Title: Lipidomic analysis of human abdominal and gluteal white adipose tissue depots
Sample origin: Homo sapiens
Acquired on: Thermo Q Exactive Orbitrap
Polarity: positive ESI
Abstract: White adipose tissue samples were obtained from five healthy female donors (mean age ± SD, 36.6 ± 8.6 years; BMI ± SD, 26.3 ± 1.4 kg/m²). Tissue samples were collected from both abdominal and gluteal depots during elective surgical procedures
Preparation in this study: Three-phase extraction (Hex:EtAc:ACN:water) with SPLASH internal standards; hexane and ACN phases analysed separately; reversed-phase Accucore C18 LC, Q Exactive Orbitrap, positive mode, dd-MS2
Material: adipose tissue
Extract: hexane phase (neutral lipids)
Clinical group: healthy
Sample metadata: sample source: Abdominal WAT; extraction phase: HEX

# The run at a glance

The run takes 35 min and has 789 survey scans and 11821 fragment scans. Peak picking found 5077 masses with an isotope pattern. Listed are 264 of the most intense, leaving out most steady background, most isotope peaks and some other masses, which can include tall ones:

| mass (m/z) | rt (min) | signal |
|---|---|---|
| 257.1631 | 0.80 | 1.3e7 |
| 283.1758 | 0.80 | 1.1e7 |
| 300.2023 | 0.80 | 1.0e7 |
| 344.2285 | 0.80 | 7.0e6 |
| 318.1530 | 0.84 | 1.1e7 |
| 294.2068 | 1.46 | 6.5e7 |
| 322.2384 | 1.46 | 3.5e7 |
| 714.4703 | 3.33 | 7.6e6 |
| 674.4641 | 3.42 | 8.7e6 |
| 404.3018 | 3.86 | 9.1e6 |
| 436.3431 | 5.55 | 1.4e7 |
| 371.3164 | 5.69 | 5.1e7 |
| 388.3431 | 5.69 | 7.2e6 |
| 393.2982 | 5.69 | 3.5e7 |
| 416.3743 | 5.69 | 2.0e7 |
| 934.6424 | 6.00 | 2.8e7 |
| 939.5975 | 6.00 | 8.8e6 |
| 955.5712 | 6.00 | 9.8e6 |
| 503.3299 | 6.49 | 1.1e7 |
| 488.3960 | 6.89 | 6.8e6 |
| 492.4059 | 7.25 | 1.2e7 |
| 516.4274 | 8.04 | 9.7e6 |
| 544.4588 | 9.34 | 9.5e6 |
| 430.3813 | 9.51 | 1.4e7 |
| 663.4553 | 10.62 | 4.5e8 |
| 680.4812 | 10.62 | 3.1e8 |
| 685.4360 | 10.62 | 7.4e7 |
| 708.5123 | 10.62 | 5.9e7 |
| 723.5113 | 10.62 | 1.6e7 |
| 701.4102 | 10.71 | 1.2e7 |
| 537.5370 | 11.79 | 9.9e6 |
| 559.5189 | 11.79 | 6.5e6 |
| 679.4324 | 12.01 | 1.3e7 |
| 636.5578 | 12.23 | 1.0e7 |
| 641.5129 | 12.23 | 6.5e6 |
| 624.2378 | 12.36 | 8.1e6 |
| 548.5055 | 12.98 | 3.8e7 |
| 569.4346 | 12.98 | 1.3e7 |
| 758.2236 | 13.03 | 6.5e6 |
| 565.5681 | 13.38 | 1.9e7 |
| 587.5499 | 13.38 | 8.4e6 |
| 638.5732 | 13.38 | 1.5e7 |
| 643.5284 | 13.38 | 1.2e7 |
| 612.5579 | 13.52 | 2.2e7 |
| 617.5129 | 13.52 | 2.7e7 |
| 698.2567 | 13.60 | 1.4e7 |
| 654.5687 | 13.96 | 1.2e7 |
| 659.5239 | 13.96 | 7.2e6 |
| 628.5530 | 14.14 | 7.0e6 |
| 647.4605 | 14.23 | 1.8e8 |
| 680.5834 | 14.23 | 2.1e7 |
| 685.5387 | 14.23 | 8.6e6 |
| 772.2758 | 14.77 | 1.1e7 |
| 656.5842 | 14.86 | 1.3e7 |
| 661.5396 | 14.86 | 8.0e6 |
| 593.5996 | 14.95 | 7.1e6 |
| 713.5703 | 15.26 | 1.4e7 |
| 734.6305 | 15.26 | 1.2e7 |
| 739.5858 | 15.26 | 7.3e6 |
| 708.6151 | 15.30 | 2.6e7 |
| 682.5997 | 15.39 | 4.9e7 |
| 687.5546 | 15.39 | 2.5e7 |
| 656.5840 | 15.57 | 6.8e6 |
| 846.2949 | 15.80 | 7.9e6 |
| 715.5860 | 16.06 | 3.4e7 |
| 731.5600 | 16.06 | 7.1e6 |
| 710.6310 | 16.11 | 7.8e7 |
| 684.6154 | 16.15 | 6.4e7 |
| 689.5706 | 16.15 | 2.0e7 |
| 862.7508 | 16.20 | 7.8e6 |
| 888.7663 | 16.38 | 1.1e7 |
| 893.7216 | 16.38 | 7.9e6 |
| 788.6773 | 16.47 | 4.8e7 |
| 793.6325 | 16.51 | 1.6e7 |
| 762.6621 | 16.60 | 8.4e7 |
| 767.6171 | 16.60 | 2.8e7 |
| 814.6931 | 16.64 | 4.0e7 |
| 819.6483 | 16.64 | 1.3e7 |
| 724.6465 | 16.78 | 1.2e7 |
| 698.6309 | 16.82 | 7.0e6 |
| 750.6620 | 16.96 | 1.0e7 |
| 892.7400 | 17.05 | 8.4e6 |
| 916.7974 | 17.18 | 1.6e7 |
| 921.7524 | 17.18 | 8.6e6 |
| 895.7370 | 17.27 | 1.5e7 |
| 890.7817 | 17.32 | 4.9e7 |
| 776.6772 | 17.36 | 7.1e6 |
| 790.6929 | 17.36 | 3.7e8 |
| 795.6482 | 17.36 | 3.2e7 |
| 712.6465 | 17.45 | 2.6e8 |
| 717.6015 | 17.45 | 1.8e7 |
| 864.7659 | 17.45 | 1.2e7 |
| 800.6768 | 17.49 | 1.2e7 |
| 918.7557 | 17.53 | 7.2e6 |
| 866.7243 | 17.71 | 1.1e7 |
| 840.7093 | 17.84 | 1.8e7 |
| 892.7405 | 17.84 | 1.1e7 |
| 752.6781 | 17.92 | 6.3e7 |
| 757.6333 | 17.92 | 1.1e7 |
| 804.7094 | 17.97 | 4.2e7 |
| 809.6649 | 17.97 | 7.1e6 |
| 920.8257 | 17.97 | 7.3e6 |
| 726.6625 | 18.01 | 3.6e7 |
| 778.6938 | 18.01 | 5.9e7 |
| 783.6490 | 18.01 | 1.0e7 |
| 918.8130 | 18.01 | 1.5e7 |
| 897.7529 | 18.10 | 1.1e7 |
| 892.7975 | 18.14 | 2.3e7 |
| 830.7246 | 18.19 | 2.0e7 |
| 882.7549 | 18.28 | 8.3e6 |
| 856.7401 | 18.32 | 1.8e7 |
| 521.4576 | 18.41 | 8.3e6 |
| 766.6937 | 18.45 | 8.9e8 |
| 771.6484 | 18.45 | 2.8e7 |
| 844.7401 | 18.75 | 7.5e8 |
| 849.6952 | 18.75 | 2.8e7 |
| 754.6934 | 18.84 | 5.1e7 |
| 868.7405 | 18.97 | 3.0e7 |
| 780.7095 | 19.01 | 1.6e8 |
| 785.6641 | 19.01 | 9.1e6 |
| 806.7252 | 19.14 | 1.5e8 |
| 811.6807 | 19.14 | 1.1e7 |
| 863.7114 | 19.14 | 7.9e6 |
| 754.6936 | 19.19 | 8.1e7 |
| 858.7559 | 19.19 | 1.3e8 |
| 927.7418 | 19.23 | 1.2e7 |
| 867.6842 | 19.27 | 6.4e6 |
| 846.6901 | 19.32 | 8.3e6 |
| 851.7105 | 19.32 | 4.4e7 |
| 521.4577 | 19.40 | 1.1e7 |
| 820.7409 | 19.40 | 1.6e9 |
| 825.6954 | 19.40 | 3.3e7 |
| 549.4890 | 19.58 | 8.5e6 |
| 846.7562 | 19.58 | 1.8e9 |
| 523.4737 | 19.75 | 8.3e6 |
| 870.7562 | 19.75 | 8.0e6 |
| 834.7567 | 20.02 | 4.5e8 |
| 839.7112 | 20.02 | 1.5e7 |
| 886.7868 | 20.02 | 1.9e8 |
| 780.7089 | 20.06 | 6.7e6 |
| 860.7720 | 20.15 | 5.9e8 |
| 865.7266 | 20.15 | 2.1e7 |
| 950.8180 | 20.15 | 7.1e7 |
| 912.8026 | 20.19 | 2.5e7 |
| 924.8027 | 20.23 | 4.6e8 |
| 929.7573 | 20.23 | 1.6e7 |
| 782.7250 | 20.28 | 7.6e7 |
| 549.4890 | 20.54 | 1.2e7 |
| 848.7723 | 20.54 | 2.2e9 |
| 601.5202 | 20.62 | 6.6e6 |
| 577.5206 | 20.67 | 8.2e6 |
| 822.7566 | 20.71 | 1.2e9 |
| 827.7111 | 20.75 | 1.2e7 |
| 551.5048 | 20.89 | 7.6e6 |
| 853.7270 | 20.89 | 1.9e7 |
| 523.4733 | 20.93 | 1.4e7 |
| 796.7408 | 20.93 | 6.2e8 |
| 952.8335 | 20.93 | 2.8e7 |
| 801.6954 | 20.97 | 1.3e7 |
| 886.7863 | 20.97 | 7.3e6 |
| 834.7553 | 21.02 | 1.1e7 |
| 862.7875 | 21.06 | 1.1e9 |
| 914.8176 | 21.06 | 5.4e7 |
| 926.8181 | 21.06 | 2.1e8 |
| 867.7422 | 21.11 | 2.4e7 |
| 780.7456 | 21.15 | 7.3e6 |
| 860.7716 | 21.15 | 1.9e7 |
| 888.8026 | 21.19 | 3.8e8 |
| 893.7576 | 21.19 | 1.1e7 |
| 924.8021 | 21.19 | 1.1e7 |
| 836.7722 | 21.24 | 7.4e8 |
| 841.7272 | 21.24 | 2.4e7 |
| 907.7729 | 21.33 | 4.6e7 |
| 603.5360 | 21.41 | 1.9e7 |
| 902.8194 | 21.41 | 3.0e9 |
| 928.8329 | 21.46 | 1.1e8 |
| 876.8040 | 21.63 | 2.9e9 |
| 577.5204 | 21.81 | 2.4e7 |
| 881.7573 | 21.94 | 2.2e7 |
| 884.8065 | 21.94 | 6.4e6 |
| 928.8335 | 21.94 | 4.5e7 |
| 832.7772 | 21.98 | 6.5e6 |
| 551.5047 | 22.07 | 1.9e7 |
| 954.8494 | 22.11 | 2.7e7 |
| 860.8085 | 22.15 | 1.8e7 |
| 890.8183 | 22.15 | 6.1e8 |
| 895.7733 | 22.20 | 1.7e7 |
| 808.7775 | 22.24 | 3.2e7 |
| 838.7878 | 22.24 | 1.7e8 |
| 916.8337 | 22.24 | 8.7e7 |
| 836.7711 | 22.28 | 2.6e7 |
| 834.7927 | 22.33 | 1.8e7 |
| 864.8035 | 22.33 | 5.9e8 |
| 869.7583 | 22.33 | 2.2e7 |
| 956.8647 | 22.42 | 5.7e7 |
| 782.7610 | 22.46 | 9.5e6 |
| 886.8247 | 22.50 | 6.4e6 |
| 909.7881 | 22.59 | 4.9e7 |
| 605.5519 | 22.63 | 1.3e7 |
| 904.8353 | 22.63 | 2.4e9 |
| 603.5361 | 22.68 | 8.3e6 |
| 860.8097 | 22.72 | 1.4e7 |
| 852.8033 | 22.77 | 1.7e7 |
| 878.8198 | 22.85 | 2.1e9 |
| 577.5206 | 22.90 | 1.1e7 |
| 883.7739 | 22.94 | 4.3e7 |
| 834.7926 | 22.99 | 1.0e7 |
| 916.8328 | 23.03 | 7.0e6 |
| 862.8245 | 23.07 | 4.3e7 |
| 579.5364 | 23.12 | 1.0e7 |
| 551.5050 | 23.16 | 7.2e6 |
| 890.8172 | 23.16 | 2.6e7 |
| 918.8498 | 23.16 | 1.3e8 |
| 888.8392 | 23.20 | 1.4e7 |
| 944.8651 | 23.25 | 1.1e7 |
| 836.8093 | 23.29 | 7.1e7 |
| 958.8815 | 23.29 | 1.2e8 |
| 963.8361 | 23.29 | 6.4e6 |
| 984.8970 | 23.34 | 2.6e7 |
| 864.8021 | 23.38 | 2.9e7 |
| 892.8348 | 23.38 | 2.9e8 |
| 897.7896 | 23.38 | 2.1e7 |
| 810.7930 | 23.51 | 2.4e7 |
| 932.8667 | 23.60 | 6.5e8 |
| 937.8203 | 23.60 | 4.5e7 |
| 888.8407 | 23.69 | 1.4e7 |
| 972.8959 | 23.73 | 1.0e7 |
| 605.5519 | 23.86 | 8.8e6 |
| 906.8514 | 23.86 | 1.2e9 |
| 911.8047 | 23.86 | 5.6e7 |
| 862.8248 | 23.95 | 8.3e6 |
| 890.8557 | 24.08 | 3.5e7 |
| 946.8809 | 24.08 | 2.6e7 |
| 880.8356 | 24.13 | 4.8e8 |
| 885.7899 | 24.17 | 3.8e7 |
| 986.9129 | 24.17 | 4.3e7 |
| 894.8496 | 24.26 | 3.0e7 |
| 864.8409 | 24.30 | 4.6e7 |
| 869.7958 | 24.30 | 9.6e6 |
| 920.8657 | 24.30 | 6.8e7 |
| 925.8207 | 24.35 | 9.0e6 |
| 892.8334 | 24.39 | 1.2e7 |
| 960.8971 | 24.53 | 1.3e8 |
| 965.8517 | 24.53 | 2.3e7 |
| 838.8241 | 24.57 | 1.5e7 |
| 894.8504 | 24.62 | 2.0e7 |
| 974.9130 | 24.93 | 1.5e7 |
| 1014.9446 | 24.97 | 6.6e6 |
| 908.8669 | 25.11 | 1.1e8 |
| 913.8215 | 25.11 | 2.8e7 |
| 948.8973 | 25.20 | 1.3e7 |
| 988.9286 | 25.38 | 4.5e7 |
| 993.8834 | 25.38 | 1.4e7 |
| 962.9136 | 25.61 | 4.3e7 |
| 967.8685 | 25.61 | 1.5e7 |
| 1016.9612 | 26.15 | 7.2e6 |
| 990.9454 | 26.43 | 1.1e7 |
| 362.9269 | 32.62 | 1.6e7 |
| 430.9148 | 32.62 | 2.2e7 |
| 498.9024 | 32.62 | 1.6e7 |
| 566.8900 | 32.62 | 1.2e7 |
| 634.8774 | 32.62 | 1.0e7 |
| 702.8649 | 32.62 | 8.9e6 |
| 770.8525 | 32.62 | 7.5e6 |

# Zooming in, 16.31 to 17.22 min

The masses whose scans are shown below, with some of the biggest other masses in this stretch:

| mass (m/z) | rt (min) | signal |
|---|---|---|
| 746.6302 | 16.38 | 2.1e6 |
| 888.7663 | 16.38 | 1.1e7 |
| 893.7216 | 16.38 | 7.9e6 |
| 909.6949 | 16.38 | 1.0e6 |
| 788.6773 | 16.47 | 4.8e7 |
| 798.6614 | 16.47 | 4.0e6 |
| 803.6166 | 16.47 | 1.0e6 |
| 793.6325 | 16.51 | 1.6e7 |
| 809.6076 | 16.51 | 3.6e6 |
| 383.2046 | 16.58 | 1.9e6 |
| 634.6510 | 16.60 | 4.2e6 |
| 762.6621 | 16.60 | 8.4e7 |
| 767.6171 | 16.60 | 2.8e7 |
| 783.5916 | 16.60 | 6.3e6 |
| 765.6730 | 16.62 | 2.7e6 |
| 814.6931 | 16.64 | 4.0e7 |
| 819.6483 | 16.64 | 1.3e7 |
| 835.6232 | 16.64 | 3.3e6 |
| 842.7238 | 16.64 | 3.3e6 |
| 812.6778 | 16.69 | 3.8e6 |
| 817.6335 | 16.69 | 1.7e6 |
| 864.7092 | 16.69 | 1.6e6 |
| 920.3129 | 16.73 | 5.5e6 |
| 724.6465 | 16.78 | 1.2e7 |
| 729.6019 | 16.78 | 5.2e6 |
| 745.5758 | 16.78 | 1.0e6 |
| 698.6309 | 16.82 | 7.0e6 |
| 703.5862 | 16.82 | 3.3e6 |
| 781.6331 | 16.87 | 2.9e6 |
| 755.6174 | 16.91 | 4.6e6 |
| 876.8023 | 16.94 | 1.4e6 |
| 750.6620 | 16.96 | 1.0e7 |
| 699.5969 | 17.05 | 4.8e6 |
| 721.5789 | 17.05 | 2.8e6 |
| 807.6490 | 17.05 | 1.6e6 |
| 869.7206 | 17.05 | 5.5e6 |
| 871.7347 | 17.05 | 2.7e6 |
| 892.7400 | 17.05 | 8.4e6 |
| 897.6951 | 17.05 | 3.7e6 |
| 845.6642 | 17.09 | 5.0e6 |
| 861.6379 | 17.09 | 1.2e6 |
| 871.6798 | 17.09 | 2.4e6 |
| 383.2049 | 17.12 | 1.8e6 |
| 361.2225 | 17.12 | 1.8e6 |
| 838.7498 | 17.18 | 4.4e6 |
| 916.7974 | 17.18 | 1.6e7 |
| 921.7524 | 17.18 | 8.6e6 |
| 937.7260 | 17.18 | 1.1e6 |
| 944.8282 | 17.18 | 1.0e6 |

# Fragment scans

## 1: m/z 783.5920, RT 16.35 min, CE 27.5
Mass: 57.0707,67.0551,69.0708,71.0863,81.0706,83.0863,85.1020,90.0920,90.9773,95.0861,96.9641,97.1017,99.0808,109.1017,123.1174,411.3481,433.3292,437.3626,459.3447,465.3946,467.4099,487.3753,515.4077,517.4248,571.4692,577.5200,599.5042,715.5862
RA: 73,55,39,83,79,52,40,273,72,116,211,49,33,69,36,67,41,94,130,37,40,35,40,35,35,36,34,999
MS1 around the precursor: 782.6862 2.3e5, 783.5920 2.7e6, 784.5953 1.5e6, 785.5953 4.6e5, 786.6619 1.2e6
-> The ion is C47H84KO6+. This ion alone may not settle the call.

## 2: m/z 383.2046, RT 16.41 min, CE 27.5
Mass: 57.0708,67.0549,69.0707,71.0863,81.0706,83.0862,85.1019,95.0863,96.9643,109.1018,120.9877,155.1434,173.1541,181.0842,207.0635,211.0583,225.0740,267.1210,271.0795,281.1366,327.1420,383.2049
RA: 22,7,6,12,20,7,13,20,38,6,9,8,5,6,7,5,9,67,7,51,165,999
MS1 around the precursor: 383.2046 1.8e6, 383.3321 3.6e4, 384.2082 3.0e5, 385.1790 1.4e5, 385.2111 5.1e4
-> The ion is C18H32NaO7+.

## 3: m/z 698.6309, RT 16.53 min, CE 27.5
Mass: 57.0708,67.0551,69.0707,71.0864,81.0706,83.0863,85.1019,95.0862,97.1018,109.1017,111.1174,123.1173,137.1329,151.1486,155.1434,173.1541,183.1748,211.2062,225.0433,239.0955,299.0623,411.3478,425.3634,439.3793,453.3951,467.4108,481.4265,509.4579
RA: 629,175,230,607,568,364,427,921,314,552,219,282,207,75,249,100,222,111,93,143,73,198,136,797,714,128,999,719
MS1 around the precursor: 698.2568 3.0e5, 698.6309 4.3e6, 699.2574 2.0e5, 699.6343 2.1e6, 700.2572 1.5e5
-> Level 3: TG 39:0 | C42H80O6 | [M+NH4]+.
Fragment ions: 57.0708 = C4H9+ | 67.0551 = C5H7+ | 69.0707 = C5H9+ | 71.0864 = C5H11+ | 81.0706 = C6H9+ | 83.0863 = C6H11+ | 85.1019 = C6H13+ | 95.0862 = C7H11+ | 97.1018 = C7H13+ | 109.1017 = C8H13+ | 111.1174 = C8H15+ | 151.1486 = C11H19+ | 155.1434 = C10H19O+ | 173.1541 = C10H21O2+ | 183.1748 = C12H23O+ | 211.2062 = C14H27O+ | 411.3478 = C25H47O4+ | 425.3634 = C26H49O4+ | 439.3793 = C27H51O4+ | 453.3951 = C28H53O4+ | 467.4108 = C29H55O4+ | 481.4265 = C30H57O4+ | 509.4579 = C32H61O4+ (loss of C10H23NO2)

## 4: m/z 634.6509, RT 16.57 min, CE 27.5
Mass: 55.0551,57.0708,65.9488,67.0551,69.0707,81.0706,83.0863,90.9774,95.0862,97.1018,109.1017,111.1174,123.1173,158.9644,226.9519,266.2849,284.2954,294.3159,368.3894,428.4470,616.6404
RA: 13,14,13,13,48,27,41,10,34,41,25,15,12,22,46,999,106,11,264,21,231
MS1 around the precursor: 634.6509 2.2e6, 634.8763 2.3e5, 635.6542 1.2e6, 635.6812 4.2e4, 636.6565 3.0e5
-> The ion is C42H84NO2+. (p = 1.00).
Fragment ions: 69.0707 = C5H9+ | 83.0863 = C6H11+ | 97.1018 = C7H13+ | 266.2849 = C18H36N+ | 284.2954 = C18H38NO+ | 368.3894 = C24H50NO+ | 616.6404 = C42H82NO+ (loss of H2O)

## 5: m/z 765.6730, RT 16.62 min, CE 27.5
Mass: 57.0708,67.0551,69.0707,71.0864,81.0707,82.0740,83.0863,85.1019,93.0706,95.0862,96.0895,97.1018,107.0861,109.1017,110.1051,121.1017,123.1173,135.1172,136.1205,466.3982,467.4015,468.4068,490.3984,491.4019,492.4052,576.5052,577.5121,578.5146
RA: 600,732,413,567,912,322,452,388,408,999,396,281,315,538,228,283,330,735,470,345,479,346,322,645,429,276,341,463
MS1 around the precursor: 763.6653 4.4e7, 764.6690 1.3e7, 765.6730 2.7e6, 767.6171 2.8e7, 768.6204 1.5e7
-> The ion is C46H89N2O6+. This ion alone may not settle the call. (p = 0.92).
Fragment ions: 57.0708 = C4H9+ | 67.0551 = C5H7+ | 69.0707 = C5H9+ | 71.0864 = C5H11+ | 81.0707 = C6H9+ | 83.0863 = C6H11+ | 85.1019 = C6H13+ | 93.0706 = C7H9+ | 95.0862 = C7H11+ | 97.1018 = C7H13+ | 107.0861 = C8H11+ | 109.1017 = C8H13+ | 468.4068 = C28H54NO4+

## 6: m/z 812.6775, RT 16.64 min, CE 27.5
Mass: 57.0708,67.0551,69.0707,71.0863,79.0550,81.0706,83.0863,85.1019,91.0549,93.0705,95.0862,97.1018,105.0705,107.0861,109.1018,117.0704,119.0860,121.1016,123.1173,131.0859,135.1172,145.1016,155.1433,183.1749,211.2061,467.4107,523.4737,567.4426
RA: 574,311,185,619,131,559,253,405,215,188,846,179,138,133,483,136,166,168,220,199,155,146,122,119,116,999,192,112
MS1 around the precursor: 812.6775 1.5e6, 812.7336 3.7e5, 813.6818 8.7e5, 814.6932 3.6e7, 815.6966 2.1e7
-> Ion C51H90NO6+, likely [M+NH4]+ of C51H86O6; structure open. (p = 0.99). Likely class: Glycerolipids.
Fragment ions: 57.0708 = C4H9+ | 67.0551 = C5H7+ | 69.0707 = C5H9+ | 71.0863 = C5H11+ | 79.0550 = C6H7+ | 81.0706 = C6H9+ | 83.0863 = C6H11+ | 85.1019 = C6H13+ | 91.0549 = C7H7+ | 93.0705 = C7H9+ | 95.0862 = C7H11+ | 97.1018 = C7H13+ | 105.0705 = C8H9+ | 107.0861 = C8H11+ | 109.1018 = C8H13+ | 117.0704 = C9H9+ | 119.0860 = C9H11+ | 131.0859 = C10H11+ | 145.1016 = C11H13+ | 155.1433 = C10H19O+ | 183.1749 = C12H23O+ | 211.2061 = C14H27O+ | 467.4107 = C29H55O4+ | 523.4737 = C33H63O4+ | 567.4426 = C37H59O4+

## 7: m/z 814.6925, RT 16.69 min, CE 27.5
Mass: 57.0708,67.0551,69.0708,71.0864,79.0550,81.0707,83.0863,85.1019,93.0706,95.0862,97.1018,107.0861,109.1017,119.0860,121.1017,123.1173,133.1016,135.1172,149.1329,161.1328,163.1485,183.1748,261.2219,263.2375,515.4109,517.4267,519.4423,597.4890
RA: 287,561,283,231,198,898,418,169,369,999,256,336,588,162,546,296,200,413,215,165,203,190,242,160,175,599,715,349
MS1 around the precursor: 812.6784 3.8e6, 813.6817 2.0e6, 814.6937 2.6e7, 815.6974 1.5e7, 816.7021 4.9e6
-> triacylglycerol; TG 48:5; C51H88O6; [M+NH4]+.
Fragment ions: 57.0708 = C4H9+ | 67.0551 = C5H7+ | 69.0708 = C5H9+ | 71.0864 = C5H11+ | 79.0550 = C6H7+ | 81.0707 = C6H9+ | 83.0863 = C6H11+ | 85.1019 = C6H13+ | 93.0706 = C7H9+ | 95.0862 = C7H11+ | 97.1018 = C7H13+ | 107.0861 = C8H11+ | 109.1017 = C8H13+ | 119.0860 = C9H11+ | 133.1016 = C10H13+ | 161.1328 = C12H17+ | 163.1485 = C12H19+ | 183.1748 = C12H23O+ | 261.2219 = C18H29O+ | 263.2375 = C18H31O+ | 515.4109 = C33H55O4+ | 517.4267 = C33H57O4+ | 519.4423 = C33H59O4+ | 597.4890 = C39H65O4+

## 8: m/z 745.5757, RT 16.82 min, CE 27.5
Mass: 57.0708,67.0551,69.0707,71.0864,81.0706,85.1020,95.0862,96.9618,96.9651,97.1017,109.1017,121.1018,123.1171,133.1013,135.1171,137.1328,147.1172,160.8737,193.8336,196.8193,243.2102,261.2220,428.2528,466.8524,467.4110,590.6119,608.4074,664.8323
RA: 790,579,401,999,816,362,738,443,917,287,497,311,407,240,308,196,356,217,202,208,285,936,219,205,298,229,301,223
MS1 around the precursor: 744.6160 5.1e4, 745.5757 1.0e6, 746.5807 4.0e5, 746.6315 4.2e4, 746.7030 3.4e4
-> Tentative composition C44H82KO6+.
Fragment ions: 57.0708 = C4H9+ | 67.0551 = C5H7+ | 69.0707 = C5H9+ | 71.0864 = C5H11+ | 81.0706 = C6H9+ | 85.1020 = C6H13+ | 95.0862 = C7H11+ | 97.1017 = C7H13+ | 109.1017 = C8H13+ | 133.1013 = C10H13+ | 147.1172 = C11H15+ | 261.2220 = C18H29O+ | 467.4110 = C29H55O4+

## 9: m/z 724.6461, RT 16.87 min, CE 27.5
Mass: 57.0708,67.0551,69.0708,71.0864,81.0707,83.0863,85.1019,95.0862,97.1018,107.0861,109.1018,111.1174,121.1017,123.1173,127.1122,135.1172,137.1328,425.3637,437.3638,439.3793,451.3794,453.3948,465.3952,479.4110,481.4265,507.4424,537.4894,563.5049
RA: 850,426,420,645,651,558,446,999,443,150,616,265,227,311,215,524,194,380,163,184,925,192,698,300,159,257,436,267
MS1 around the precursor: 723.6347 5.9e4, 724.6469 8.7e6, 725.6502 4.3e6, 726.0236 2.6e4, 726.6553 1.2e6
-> Comes out with scan 8, and together they fit one molecule, C44H82O6, as [M+K]+ there and [M+NH4]+ here. Lipid: TG 41:1 (C44H82O6, [M+NH4]+).
Fragment ions: 57.0708 = C4H9+ | 67.0551 = C5H7+ | 69.0708 = C5H9+ | 71.0864 = C5H11+ | 81.0707 = C6H9+ | 83.0863 = C6H11+ | 85.1019 = C6H13+ | 95.0862 = C7H11+ | 97.1018 = C7H13+ | 107.0861 = C8H11+ | 109.1018 = C8H13+ | 111.1174 = C8H15+ | 127.1122 = C8H15O+ | 425.3637 = C26H49O4+ | 437.3638 = C27H49O4+ | 439.3793 = C27H51O4+ | 451.3794 = C28H51O4+ | 453.3948 = C28H53O4+ | 465.3952 = C29H53O4+ | 479.4110 = C30H55O4+ | 481.4265 = C30H57O4+ | 507.4424 = C32H59O4+ | 537.4894 = C34H65O4+ (loss of C10H21NO2) | 563.5049 = C36H67O4+ (loss of C8H19NO2)

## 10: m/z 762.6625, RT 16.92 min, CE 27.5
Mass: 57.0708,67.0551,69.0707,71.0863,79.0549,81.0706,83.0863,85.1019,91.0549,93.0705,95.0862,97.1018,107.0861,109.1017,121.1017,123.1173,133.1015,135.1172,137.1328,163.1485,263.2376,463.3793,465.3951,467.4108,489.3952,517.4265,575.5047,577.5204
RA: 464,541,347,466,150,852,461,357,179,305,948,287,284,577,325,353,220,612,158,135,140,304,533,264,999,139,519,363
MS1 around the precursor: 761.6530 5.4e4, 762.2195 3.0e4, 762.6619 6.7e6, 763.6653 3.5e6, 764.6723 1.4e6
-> This mass peaks at the same time as that of scan 1, and together they fit one molecule, C47H84O6, as [M+K]+ there and [M+NH4]+ here. triacylglycerol; TG 44:3; C47H84O6; [M+NH4]+.
Fragment ions: 57.0708 = C4H9+ | 67.0551 = C5H7+ | 69.0707 = C5H9+ | 71.0863 = C5H11+ | 79.0549 = C6H7+ | 81.0706 = C6H9+ | 83.0863 = C6H11+ | 85.1019 = C6H13+ | 91.0549 = C7H7+ | 93.0705 = C7H9+ | 95.0862 = C7H11+ | 97.1018 = C7H13+ | 107.0861 = C8H11+ | 109.1017 = C8H13+ | 133.1015 = C10H13+ | 163.1485 = C12H19+ | 263.2376 = C18H31O+ | 463.3793 = C29H51O4+ | 465.3951 = C29H53O4+ | 467.4108 = C29H55O4+ | 489.3952 = C31H53O4+ | 517.4265 = C33H57O4+ | 575.5047 = C37H67O4+ (loss of C10H21NO2) | 577.5204 = C37H69O4+ (loss of C10H19NO2)

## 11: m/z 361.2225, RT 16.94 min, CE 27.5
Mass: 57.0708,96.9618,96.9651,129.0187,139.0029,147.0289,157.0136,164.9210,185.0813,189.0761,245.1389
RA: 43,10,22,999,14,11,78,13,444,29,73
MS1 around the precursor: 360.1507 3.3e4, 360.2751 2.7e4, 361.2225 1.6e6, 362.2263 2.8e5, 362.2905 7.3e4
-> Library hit: Tributyl citrate; C18H32O7; [M+H]+; CCCCOC(=O)CC(O)(CC(=O)OCCCC)C(=O)OCCCC. (Organic acids and derivatives > Carboxylic acids and derivatives).
Fragment ions: 57.0708 = C4H9+ | 129.0187 = C5H5O4+ | 157.0136 = C6H5O5+ | 185.0813 = C9H13O4+ (loss of C9H20O3)

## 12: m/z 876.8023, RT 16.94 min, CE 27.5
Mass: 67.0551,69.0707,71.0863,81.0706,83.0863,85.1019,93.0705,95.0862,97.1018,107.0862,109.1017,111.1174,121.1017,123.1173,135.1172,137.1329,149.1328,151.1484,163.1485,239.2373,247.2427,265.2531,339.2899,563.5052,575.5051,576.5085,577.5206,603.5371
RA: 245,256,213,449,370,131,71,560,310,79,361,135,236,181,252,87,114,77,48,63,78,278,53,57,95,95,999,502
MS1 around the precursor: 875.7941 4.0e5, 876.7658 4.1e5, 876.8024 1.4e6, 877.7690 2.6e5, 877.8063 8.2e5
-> Level 3: TG 52:2 | C55H102O6 | [M+NH4]+.
Fragment ions: 67.0551 = C5H7+ | 69.0707 = C5H9+ | 71.0863 = C5H11+ | 81.0706 = C6H9+ | 83.0863 = C6H11+ | 85.1019 = C6H13+ | 93.0705 = C7H9+ | 95.0862 = C7H11+ | 97.1018 = C7H13+ | 107.0862 = C8H11+ | 109.1017 = C8H13+ | 111.1174 = C8H15+ | 151.1484 = C11H19+ | 163.1485 = C12H19+ | 239.2373 = C16H31O+ | 247.2427 = C18H31+ | 265.2531 = C18H33O+ | 563.5052 = C36H67O4+ | 575.5051 = C37H67O4+ | 577.5206 = C37H69O4+ | 603.5371 = C39H71O4+

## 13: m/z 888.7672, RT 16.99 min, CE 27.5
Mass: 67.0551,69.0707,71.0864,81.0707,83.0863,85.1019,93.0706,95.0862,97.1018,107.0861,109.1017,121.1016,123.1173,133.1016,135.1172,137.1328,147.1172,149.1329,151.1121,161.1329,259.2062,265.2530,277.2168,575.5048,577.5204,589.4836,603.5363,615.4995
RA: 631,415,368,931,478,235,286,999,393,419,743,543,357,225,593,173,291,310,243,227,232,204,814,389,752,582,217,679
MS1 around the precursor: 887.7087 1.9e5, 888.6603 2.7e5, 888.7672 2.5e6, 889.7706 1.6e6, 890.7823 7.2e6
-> Tentative composition C55H102NO7+.
Fragment ions: 67.0551 = C5H7+ | 69.0707 = C5H9+ | 71.0864 = C5H11+ | 81.0707 = C6H9+ | 83.0863 = C6H11+ | 85.1019 = C6H13+ | 93.0706 = C7H9+ | 95.0862 = C7H11+ | 97.1018 = C7H13+ | 107.0861 = C8H11+ | 109.1017 = C8H13+ | 133.1016 = C10H13+ | 147.1172 = C11H15+ | 151.1121 = C10H15O+ | 161.1329 = C12H17+ | 259.2062 = C18H27O+ | 277.2168 = C18H29O2+ | 575.5048 = C37H67O4+ | 577.5204 = C37H69O4+ | 603.5363 = C39H71O4+ | 615.4995 = C39H67O5+

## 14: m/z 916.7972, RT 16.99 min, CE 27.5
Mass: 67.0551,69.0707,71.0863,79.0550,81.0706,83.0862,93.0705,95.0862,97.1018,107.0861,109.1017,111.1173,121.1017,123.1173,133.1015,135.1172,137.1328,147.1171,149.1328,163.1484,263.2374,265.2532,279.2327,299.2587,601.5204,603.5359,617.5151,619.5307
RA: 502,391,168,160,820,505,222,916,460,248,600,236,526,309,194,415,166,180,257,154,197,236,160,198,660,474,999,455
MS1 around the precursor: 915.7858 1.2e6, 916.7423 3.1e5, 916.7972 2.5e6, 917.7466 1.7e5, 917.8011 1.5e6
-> The ion is C57H106NO7+. (p = 0.93). Likely class: Glycerolipids.
Fragment ions: 67.0551 = C5H7+ | 69.0707 = C5H9+ | 71.0863 = C5H11+ | 79.0550 = C6H7+ | 81.0706 = C6H9+ | 83.0862 = C6H11+ | 93.0705 = C7H9+ | 95.0862 = C7H11+ | 97.1018 = C7H13+ | 107.0861 = C8H11+ | 109.1017 = C8H13+ | 111.1173 = C8H15+ | 133.1015 = C10H13+ | 147.1171 = C11H15+ | 163.1484 = C12H19+ | 265.2532 = C18H33O+ | 279.2327 = C18H31O2+ | 299.2587 = C18H35O3+ | 601.5204 = C39H69O4+ | 603.5359 = C39H71O4+

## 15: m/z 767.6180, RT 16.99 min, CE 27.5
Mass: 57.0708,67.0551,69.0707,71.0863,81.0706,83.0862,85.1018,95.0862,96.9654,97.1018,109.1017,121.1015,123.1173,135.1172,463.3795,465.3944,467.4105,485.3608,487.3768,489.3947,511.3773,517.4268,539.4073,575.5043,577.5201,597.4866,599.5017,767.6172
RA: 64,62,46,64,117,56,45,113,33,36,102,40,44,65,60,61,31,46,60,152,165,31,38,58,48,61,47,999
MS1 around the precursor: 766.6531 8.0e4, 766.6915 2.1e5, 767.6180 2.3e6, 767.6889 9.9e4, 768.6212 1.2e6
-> Elutes with scan 10, and together they fit one molecule, C47H84O6, as [M+NH4]+ there and [M+Na]+ here. The ion is then C47H84NaO6+.
Fragment ions: 57.0708 = C4H9+ | 67.0551 = C5H7+ | 69.0707 = C5H9+ | 71.0863 = C5H11+ | 81.0706 = C6H9+ | 83.0862 = C6H11+ | 85.1018 = C6H13+ | 95.0862 = C7H11+ | 97.1018 = C7H13+ | 109.1017 = C8H13+ | 465.3944 = C27H54NaO4+ | 487.3768 = C29H52NaO4+ | 489.3947 = C29H54NaO4+ | 511.3773 = C31H52NaO4+ | 575.5043 = C35H68NaO4+ (loss of C12H16O2) | 577.5201 = C35H70NaO4+ (loss of C12H14O2) | 597.4866 = C37H66NaO4+ (loss of C10H18O2) | 767.6172 = C47H84NaO6+ (precursor)

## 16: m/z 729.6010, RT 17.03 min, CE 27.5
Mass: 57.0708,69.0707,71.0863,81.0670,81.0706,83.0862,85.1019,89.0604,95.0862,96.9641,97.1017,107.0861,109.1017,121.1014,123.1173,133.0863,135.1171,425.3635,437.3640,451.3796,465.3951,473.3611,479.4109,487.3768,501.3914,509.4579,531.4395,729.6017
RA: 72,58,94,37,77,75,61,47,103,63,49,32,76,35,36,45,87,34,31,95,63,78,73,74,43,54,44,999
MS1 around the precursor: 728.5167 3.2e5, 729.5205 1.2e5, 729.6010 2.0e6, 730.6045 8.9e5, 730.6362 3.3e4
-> Comes out with scan 9, and together they fit one molecule, C44H82O6, as [M+NH4]+ there and [M+Na]+ here. That would make the ion C44H82NaO6+.
Fragment ions: 57.0708 = C4H9+ | 69.0707 = C5H9+ | 71.0863 = C5H11+ | 81.0706 = C6H9+ | 83.0862 = C6H11+ | 85.1019 = C6H13+ | 95.0862 = C7H11+ | 97.1017 = C7H13+ | 107.0861 = C8H11+ | 109.1017 = C8H13+ | 473.3611 = C28H50NaO4+ | 487.3768 = C29H52NaO4+ | 531.4395 = C32H60NaO4+ (loss of C12H22O2) | 729.6017 = C44H82NaO6+ (precursor)

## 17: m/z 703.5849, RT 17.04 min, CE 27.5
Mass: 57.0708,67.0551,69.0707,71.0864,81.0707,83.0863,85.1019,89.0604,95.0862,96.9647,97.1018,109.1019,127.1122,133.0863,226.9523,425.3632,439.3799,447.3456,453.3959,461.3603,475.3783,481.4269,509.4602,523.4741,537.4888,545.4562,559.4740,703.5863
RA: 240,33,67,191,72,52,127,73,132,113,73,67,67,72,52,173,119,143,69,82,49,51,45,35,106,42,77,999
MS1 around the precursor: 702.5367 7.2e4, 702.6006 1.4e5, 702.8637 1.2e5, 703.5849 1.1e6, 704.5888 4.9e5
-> This mass peaks at the same time as that of scan 3, and together they fit one molecule, C42H80O6, as [M+NH4]+ there and [M+Na]+ here. That would make the ion C42H80NaO6+.
Fragment ions: 57.0708 = C4H9+ | 67.0551 = C5H7+ | 69.0707 = C5H9+ | 71.0864 = C5H11+ | 81.0707 = C6H9+ | 83.0863 = C6H11+ | 85.1019 = C6H13+ | 95.0862 = C7H11+ | 97.1018 = C7H13+ | 109.1019 = C8H13+ | 127.1122 = C8H15O+ | 425.3632 = C24H50NaO4+ | 439.3799 = C27H51O4+ | 447.3456 = C26H48NaO4+ | 453.3959 = C28H53O4+ | 475.3783 = C28H52NaO4+ | 509.4602 = C32H61O4+ (loss of C10H19NaO2) | 537.4888 = C32H66NaO4+ (loss of C10H14O2) | 545.4562 = C33H62NaO4+ (loss of C9H18O2) | 559.4740 = C34H64NaO4+ (loss of C8H16O2) | 703.5863 = C42H80NaO6+ (precursor)

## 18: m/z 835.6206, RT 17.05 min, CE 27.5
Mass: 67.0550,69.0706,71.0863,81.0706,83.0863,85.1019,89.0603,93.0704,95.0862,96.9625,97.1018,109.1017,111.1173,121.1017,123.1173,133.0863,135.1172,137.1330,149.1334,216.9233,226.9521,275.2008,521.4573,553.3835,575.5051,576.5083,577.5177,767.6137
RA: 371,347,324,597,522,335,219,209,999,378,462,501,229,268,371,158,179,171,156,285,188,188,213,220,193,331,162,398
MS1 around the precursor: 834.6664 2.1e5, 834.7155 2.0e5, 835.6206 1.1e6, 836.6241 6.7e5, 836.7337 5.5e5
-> This mass peaks at the same time as that of scan 7, and the two masses fit one molecule, C51H88O6, as [M+NH4]+ there and [M+K]+ here. So this ion is probably C51H88KO6+.
Fragment ions: 67.0550 = C5H7+ | 69.0706 = C5H9+ | 71.0863 = C5H11+ | 81.0706 = C6H9+ | 83.0863 = C6H11+ | 85.1019 = C6H13+ | 93.0704 = C7H9+ | 95.0862 = C7H11+ | 97.1018 = C7H13+ | 109.1017 = C8H13+ | 111.1173 = C8H15+ | 575.5051 = C37H67O4+

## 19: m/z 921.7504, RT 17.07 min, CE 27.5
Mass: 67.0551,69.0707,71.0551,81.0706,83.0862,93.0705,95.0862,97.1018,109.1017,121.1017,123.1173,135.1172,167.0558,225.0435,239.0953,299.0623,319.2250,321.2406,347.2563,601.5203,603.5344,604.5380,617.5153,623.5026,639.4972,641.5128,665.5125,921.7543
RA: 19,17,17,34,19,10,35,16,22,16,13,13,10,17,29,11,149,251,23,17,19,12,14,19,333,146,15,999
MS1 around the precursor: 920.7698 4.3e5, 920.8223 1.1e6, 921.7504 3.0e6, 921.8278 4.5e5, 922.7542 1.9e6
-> Appears at about the same time as scan 14, and together they fit one molecule, C57H102O7, as [M+NH4]+ there and [M+Na]+ here. That would make the ion C57H102NaO7+.
Fragment ions: 67.0551 = C5H7+ | 69.0707 = C5H9+ | 81.0706 = C6H9+ | 83.0862 = C6H11+ | 95.0862 = C7H11+ | 97.1018 = C7H13+ | 109.1017 = C8H13+ | 603.5344 = C37H72NaO4+ | 623.5026 = C39H68NaO4+ | 639.4972 = C39H68NaO5+ | 641.5128 = C39H70NaO5+ | 921.7543 = C57H102NaO7+ (precursor)

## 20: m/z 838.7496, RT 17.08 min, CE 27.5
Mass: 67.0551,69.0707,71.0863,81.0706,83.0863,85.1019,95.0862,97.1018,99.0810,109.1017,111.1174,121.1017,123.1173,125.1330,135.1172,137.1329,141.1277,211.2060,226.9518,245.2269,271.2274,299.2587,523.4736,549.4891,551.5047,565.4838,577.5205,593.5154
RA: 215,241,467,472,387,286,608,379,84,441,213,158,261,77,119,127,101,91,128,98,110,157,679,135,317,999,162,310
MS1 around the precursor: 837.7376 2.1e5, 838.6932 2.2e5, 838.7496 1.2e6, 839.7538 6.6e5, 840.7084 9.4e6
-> Tentative composition C51H100NO7+. (p = 0.80).
Fragment ions: 67.0551 = C5H7+ | 69.0707 = C5H9+ | 71.0863 = C5H11+ | 81.0706 = C6H9+ | 83.0863 = C6H11+ | 85.1019 = C6H13+ | 95.0862 = C7H11+ | 97.1018 = C7H13+ | 99.0810 = C6H11O+ | 109.1017 = C8H13+ | 111.1174 = C8H15+ | 125.1330 = C9H17+ | 141.1277 = C9H17O+ | 211.2060 = C14H27O+ | 245.2269 = C18H29+ | 271.2274 = C16H31O3+ | 299.2587 = C18H35O3+ | 523.4736 = C33H63O4+ | 549.4891 = C35H65O4+ | 551.5047 = C35H67O4+ | 565.4838 = C35H65O5+ | 577.5205 = C37H69O4+ | 593.5154 = C37H69O5+

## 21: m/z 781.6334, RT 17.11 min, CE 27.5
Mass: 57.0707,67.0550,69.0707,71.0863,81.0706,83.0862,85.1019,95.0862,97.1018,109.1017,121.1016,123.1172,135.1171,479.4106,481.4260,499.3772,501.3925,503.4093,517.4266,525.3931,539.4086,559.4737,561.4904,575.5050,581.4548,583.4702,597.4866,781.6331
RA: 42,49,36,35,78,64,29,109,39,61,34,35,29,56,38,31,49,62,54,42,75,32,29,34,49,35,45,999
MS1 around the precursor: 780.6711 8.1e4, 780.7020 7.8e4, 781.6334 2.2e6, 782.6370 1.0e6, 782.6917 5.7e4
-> Tentative composition C48H86NaO6+.
Fragment ions: 57.0707 = C4H9+ | 67.0550 = C5H7+ | 69.0707 = C5H9+ | 71.0863 = C5H11+ | 81.0706 = C6H9+ | 83.0862 = C6H11+ | 85.1019 = C6H13+ | 95.0862 = C7H11+ | 97.1018 = C7H13+ | 109.1017 = C8H13+ | 481.4260 = C28H58NaO4+ | 499.3772 = C30H52NaO4+ | 501.3925 = C30H54NaO4+ | 503.4093 = C30H56NaO4+ | 525.3931 = C32H54NaO4+ | 539.4086 = C33H56NaO4+ | 561.4904 = C36H65O4+ | 597.4866 = C37H66NaO4+ (loss of C11H20O2) | 781.6331 = C48H86NaO6+ (precursor)

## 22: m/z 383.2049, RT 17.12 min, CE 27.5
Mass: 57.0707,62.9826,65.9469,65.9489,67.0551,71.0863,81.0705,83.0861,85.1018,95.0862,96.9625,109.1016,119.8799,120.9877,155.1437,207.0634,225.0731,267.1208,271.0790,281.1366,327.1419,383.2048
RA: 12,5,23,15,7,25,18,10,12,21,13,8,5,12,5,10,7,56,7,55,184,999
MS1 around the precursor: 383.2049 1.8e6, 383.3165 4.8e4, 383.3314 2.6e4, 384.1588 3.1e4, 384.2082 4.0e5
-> The ion is C18H32NaO7+.

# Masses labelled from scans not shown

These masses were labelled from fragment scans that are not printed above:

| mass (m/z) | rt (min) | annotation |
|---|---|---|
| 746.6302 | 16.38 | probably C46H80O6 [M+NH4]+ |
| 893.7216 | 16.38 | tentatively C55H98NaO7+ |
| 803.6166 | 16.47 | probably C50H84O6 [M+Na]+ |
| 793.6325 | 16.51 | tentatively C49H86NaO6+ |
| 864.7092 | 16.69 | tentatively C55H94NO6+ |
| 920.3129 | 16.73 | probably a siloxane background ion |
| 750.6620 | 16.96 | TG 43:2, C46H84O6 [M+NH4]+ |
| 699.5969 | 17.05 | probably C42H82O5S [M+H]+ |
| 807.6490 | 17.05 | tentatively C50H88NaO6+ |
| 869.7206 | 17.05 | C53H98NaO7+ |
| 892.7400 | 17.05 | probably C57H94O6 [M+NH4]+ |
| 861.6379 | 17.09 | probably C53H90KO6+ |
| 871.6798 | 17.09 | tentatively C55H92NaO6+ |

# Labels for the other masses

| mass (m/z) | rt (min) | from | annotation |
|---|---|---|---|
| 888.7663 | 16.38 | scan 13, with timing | probably [M+NH4]+ of the molecule that gives 893.7216 (tentatively C55H98O7) |
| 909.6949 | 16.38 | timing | probably [M+K]+ of the molecule that gives 893.7216 (tentatively C55H98O7) |
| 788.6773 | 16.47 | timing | probably [M+NH4]+ of the molecule that gives 793.6325 (tentatively C49H86O6) |
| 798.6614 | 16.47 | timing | probably [M+NH4]+ of the molecule that gives 803.6166 (C50H84O6) |
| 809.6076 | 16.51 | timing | probably [M+K]+ of the molecule that gives 793.6325 (tentatively C49H86O6) |
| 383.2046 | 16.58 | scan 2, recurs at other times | probably C18H32NaO7+ (perhaps background, or a peak's tail) |
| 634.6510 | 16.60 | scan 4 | C42H84NO2+ |
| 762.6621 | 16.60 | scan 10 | TG 44:3, C47H84O6 [M+NH4]+ |
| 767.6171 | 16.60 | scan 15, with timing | probably [M+Na]+ of the molecule that gives 762.6621 (TG 44:3) |
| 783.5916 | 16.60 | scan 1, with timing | probably [M+K]+ of the molecule that gives 762.6621 (TG 44:3) |
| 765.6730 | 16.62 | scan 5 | probably C46H89N2O6+ |
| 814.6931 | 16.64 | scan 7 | TG 48:5, C51H88O6 [M+NH4]+ |
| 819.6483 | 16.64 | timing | probably [M+Na]+ of the molecule that gives 814.6931 (TG 48:5) |
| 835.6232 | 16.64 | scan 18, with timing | probably [M+K]+ of the molecule that gives 814.6931 (TG 48:5) |
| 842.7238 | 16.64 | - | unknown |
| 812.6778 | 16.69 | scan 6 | probably C51H86O6 [M+NH4]+ |
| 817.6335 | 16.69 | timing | probably [M+Na]+ of the molecule that gives 812.6778 (C51H86O6) |
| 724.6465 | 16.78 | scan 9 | TG 41:1, C44H82O6 [M+NH4]+ |
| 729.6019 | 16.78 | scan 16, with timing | probably [M+Na]+ of the molecule that gives 724.6465 (TG 41:1) |
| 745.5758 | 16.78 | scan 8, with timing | probably [M+K]+ of the molecule that gives 724.6465 (TG 41:1) |
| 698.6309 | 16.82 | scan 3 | TG 39:0, C42H80O6 [M+NH4]+ |
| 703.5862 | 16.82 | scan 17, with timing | probably [M+Na]+ of the molecule that gives 698.6309 (TG 39:0) |
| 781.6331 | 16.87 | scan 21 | tentatively C48H86NaO6+ |
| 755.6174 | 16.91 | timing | probably [M+Na]+ of the molecule that gives 750.6620 (TG 43:2) |
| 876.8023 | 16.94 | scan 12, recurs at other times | TG 52:2, C55H102O6 [M+NH4]+ (perhaps background, or a peak's tail) |
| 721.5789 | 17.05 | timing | probably [M+Na]+ of the molecule that gives 699.5969 (C42H82O5S) |
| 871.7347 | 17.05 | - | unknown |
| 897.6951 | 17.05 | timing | probably [M+Na]+ of the molecule that gives 892.7400 (C57H94O6) |
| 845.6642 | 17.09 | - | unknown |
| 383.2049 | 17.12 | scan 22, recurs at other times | probably C18H32NaO7+ (perhaps background, or a peak's tail) |
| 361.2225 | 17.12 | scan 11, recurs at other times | putatively Tributyl citrate, C18H32O7 [M+H]+, usually a lab contaminant (perhaps background, or a peak's tail) |
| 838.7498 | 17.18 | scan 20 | tentatively C51H100NO7+ |
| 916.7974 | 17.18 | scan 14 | C57H106NO7+, which with 921.7524 and 937.7260 fits [M+NH4]+ of C57H102O7 |
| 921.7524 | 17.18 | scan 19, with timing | probably [M+Na]+ of the molecule that gives 916.7974 (C57H102O7) |
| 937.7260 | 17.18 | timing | probably [M+K]+ of the molecule that gives 916.7974 (C57H102O7) |
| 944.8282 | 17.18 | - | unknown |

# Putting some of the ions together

- At 16.38 min, 3 masses probably come from one molecule, C55H98O7: 893.7216 [M+Na]+, 888.7663 [M+NH4]+ and 909.6949 [M+K]+.
- At 16.47 min, 2 masses probably come from one molecule, C50H84O6: 803.6166 [M+Na]+ and 798.6614 [M+NH4]+.
- At 16.51 min, 3 masses probably come from one molecule, C49H86O6: 793.6325 [M+Na]+, 788.6773 [M+NH4]+ and 809.6076 [M+K]+.
- At 16.60 min, 3 masses probably come from one molecule, TG 44:3 (C47H84O6): 762.6621 [M+NH4]+, 767.6171 [M+Na]+ and 783.5916 [M+K]+.
- At 16.64 min, 3 masses probably come from one molecule, TG 48:5 (C51H88O6): 814.6931 [M+NH4]+, 819.6483 [M+Na]+ and 835.6232 [M+K]+.
- At 16.69 min, 2 masses probably come from one molecule, C51H86O6: 812.6778 [M+NH4]+ and 817.6335 [M+Na]+.
- At 16.78 min, 3 masses probably come from one molecule, TG 41:1 (C44H82O6): 724.6465 [M+NH4]+, 729.6019 [M+Na]+ and 745.5758 [M+K]+.
- At 16.82 min, 2 masses probably come from one molecule, TG 39:0 (C42H80O6): 698.6309 [M+NH4]+ and 703.5862 [M+Na]+.
- At 16.96 min, 2 masses probably come from one molecule, TG 43:2 (C46H84O6): 750.6620 [M+NH4]+ and 755.6174 [M+Na]+.
- At 17.05 min, 2 masses probably come from one molecule, C57H94O6: 892.7400 [M+NH4]+ and 897.6951 [M+Na]+.
- At 17.05 min, 2 masses probably come from one molecule, C42H82O5S: 699.5969 [M+H]+ and 721.5789 [M+Na]+.
- At 17.18 min, 3 masses probably come from one molecule, C57H102O7: 916.7974 [M+NH4]+, 921.7524 [M+Na]+ and 937.7260 [M+K]+.